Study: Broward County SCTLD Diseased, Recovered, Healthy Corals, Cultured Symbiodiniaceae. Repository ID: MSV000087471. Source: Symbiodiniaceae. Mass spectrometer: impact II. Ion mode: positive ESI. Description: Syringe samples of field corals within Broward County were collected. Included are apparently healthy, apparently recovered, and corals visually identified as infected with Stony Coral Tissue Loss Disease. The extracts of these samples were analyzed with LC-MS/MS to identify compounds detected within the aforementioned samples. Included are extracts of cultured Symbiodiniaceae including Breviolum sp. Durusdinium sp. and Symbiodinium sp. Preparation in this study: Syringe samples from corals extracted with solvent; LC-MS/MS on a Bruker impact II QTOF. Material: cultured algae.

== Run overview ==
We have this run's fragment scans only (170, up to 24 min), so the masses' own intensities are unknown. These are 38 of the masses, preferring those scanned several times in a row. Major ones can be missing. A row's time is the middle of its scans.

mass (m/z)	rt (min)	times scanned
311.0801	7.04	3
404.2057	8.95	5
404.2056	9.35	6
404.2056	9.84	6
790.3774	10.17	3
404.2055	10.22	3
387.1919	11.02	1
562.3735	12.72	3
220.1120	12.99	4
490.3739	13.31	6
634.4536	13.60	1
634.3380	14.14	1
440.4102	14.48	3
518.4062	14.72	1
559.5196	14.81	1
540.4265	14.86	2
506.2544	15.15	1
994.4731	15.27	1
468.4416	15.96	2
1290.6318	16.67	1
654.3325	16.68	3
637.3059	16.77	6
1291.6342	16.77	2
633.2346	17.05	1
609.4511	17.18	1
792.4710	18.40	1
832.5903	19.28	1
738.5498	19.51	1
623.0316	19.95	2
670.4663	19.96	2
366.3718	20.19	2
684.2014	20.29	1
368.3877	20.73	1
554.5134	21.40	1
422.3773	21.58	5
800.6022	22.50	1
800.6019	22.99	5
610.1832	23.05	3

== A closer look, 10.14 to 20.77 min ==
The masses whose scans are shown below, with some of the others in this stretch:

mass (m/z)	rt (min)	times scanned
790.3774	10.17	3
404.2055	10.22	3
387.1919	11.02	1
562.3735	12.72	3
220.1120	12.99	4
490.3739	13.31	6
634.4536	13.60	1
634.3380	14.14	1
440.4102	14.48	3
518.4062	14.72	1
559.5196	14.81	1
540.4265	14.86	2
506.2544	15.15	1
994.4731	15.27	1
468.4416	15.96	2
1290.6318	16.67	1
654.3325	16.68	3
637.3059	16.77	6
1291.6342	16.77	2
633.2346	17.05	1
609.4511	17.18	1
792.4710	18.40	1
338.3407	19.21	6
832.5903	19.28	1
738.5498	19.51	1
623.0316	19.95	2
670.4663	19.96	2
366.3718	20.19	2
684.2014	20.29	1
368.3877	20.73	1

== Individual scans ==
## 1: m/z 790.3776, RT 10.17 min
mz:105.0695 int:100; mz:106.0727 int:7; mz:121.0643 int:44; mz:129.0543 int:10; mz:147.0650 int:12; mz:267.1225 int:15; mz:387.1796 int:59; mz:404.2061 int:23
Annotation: Ion C44H56NO12+, likely [2M+NH4]+ of C22H26O6; structure open. This ion alone may not settle the call. Confidence 0.88.

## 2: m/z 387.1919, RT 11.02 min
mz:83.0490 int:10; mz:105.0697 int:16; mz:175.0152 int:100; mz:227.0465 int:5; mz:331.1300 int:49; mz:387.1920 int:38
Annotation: Tentative composition C21H27N2O5+. This scan alone may not settle the call.

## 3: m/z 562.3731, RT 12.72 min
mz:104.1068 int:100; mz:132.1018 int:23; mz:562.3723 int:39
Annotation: [M+H]+ of C32H51NO7; a weak lead is LDGCC 22:6, CCC=CCC=CCC=CCC=CCC=CCC=CCCC(=O)OCC(O)COC(OCC[N+](C)(C)C)C(=O)[O-] or something close to it. Confidence 0.67. Likely class: Glycerolipids.

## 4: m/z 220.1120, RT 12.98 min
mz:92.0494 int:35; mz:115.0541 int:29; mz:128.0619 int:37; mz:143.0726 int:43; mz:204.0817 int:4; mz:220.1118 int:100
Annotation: [M+H]+ of C16H13N, probably N-phenyl-2H-naphthalen-1-imine, C1=Cc2ccccc2C(=Nc2ccccc2)C1. Confidence 0.72.
Structure candidates for C16H13N [M+H]+, most likely first:
72% N-phenyl-2H-naphthalen-1-imine, C1=Cc2ccccc2C(=Nc2ccccc2)C1
6% N-phenyl-1H-naphthalen-2-imine, C1=Cc2ccccc2CC1=Nc1ccccc1
22% something else

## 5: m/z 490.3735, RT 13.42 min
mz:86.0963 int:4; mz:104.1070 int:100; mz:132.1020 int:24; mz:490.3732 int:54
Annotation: [M+H]+ of C26H51NO7; probably LDGCC 16:0, CCCCCCCCCCCCCCCC(=O)OCC(O)COC(OCC[N+](C)(C)C)C(=O)[O-] or a near isomer. Confidence 0.84.

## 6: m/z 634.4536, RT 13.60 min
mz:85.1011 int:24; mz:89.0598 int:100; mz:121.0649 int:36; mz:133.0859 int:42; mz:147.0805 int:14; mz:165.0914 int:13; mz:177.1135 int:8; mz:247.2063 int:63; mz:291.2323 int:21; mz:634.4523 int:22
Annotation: Formula C33H60O10, ion [M+NH4]+. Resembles Nonoxynol-9 (CCCCCCCCCc1ccc(OCCOCCOCCOCCOCCOCCOCCOCCOCCO)cc1) but not peak for peak; possibly an isomer.

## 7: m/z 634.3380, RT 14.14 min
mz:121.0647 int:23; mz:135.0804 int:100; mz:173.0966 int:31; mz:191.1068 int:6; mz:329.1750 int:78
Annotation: Tentative formulas, best first: C37H48NO8+ 0.14.

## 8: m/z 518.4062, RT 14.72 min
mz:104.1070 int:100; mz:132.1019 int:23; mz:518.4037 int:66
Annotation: Tentative composition C28H56NO7+. Confidence 0.69.
Structure candidates for C28H55NO7 [M+H]+, most likely first:
33% LDGCC 18:0, CCCCCCCCCCCCCCCCCC(=O)OCC(O)COC(OCC[N+](C)(C)C)C(=O)[O-]
67% something else

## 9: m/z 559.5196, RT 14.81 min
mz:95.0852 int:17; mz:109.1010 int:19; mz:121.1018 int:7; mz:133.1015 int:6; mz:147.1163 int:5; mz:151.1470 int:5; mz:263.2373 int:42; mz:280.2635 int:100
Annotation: The ion is C36H67N2O2+. Confidence 0.99. Likely class: Fatty Acyls.

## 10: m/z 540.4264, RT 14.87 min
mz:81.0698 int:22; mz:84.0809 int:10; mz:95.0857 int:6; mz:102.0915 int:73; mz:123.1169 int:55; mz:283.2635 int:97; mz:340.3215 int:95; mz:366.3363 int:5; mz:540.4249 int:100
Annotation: Ion C31H58NO6+, likely [M+H]+ of C31H57NO6; structure open. Confidence 0.96.
Structure candidates for C31H57NO6 [M+H]+, most likely first:
23% CCCCCCCCCCCCCCCC(=O)OCCN1C(C)(C)CC(OC(=O)CCC(=O)O)CC1(C)C (in silico)
77% something else

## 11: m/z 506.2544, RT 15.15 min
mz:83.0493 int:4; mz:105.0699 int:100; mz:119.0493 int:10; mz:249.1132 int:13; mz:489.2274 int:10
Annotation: Ion C30H36NO6+, likely [M+NH4]+ of C30H32O6; structure open. This scan alone may not settle the call. Confidence 0.82.

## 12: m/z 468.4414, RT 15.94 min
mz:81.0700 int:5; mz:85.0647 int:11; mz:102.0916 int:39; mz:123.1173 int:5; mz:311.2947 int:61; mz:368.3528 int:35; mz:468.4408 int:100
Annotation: [M+H]+ of C29H57NO3; probably CCCCCCCCCCCCCCCCCC(=O)OCCN1C(C)(C)CC(O)CC1(C)C or a near isomer. Confidence 0.71.

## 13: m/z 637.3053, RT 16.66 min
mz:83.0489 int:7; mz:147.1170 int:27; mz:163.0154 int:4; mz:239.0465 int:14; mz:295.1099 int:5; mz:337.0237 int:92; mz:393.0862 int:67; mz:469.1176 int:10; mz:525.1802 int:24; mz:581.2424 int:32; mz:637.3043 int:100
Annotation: Tentative composition C33H51O8P2+. Confidence 0.77.

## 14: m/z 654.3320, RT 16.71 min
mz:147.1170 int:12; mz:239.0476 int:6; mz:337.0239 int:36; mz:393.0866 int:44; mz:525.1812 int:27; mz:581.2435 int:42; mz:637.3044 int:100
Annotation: [M+NH4]+ of C33H50O8P2; best candidate, uncertain: CC(C)(C)c1ccc(OP2(=O)OCC3(CO2)COP(=O)(Oc2ccc(C(C)(C)C)cc2C(C)(C)C)OC3)c(C(C)(C)C)c1. Confidence 0.66. Likely class: Organic phosphoric acids and derivatives.
Structure candidates for C33H50O8P2 [M+NH4]+, most likely first:
66% CC(C)(C)c1ccc(OP2(=O)OCC3(CO2)COP(=O)(Oc2ccc(C(C)(C)C)cc2C(C)(C)C)OC3)c(C(C)(C)C)c1
34% something else

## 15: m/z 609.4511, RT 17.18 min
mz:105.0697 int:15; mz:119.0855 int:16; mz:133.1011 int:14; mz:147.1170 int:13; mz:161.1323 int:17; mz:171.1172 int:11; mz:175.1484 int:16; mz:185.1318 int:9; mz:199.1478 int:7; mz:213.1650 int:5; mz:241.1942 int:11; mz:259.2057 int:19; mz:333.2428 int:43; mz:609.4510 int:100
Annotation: Tentative composition C39H61O5+.

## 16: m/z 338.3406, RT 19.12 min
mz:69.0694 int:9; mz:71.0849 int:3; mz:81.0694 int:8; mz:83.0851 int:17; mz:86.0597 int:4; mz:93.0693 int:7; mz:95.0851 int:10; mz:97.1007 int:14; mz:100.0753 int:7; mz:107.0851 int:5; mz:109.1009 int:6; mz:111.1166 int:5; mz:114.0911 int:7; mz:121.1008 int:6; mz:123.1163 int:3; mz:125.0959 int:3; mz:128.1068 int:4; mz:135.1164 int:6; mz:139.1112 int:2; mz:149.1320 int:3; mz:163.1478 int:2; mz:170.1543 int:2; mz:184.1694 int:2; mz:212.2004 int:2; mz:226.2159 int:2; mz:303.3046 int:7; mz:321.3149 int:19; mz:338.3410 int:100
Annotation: Ion C22H44NO+, likely [M+H]+ of C22H43NO; structure open. Confidence 0.95.

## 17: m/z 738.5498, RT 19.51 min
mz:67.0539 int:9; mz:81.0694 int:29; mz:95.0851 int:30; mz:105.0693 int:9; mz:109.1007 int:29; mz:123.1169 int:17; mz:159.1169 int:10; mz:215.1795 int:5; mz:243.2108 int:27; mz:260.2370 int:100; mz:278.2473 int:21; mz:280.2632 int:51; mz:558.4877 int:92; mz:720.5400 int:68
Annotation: Ion C42H76NO9+, likely [M+H]+ of C42H75NO9; structure open. Confidence 0.92. Likely class: Sphingolipids.

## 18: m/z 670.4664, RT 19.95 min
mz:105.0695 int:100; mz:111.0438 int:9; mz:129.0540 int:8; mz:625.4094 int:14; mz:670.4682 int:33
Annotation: Tentative formulas, best first: C40H64NO7+ 0.27. Losses from the precursor: C2H7N to 625.4094. Small ions: 105.0695 C8H9+.

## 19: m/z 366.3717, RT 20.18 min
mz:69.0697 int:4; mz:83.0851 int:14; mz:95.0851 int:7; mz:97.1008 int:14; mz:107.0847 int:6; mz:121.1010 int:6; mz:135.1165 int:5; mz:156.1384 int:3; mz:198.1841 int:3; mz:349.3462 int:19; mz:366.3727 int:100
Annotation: Ion C24H48NO+, likely [M+H]+ of C24H47NO; structure open. Confidence 0.92.

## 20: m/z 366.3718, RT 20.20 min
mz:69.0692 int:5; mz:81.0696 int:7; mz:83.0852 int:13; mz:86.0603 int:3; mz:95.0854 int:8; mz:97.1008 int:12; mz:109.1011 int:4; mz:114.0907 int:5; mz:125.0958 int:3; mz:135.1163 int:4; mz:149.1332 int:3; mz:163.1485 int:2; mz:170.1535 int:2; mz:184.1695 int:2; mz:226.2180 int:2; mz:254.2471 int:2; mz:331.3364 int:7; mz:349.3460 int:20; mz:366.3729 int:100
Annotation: Ion C24H48NO+, likely [M+H]+ of C24H47NO; structure open. Confidence 0.91.

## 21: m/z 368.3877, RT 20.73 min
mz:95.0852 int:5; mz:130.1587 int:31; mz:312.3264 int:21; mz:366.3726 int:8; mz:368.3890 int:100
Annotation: Ion C24H50NO+, likely [M+H]+ of C24H49NO; structure open. Confidence 0.75. Likely class: Fatty Acyls.
Structure candidates for C24H49NO [M+H]+, most likely first:
12% N,N-dibutylhexadecanamide, CCCCCCCCCCCCCCCC(=O)N(CCCC)CCCC
88% something else

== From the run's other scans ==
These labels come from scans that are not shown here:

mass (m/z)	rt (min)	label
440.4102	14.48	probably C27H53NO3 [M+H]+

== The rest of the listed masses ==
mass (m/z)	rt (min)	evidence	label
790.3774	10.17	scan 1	probably C22H26O6 [2M+NH4]+
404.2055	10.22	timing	probably [M+NH4]+ of the molecule that gives 790.3774 (C22H26O6)
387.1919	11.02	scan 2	tentatively C21H27N2O5+
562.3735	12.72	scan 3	tentatively LDGCC 22:6 or an isomer, C32H51NO7 [M+H]+
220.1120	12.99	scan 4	likely N-phenyl-2H-naphthalen-1-imine, C16H13N [M+H]+
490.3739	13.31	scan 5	likely LDGCC 16:0 or an isomer, C26H51NO7 [M+H]+
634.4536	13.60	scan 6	tentatively Nonoxynol-9 or an isomer, C33H60O10 [M+NH4]+, usually a lab contaminant
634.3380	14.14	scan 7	unlabelled
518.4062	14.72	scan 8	tentatively C28H56NO7+
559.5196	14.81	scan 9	C36H67N2O2+
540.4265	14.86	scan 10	probably C31H57NO6 [M+H]+
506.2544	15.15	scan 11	probably C30H32O6 [M+NH4]+
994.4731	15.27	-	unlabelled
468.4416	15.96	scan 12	likely CCCCCCCCCCCCCCCCCC(=O)OCCN1C(C)(C)CC(O)CC1(C)C or an isomer, C29H57NO3 [M+H]+, usually a lab contaminant
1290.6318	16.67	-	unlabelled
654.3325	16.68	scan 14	tentatively CC(C)(C)c1ccc(OP2(=O)OCC3(CO2)COP(=O)(Oc2ccc(C(C)(C)C)cc2C(C)(C)C)OC3)c(C(C)(C)C)c1, C33H50O8P2 [M+NH4]+, usually a lab contaminant
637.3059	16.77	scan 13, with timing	probably [M+H]+ of the molecule that gives 654.3325 (C33H50O8P2), usually a lab contaminant
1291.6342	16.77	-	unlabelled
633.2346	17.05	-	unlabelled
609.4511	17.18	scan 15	tentatively C39H61O5+
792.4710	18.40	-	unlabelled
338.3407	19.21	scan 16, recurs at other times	probably C22H43NO [M+H]+ (perhaps background, or a peak's tail)
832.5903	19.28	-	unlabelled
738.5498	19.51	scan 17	probably C42H75NO9 [M+H]+
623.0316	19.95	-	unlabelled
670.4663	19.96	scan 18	unlabelled
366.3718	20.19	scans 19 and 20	probably C24H47NO [M+H]+
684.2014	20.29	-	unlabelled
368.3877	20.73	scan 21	probably C24H49NO [M+H]+

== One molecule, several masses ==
- At 10.17 min, 2 masses probably come from one molecule, C22H26O6: 790.3774 [2M+NH4]+ and 404.2055 [M+NH4]+.
- At 16.68 min, 2 masses probably come from one molecule, tentatively CC(C)(C)c1ccc(OP2(=O)OCC3(CO2)COP(=O)(Oc2ccc(C(C)(C)C)cc2C(C)(C)C)OC3)c(C(C)(C)C)c1 (C33H50O8P2), usually a lab contaminant: 654.3325 [M+NH4]+ and 637.3059 [M+H]+.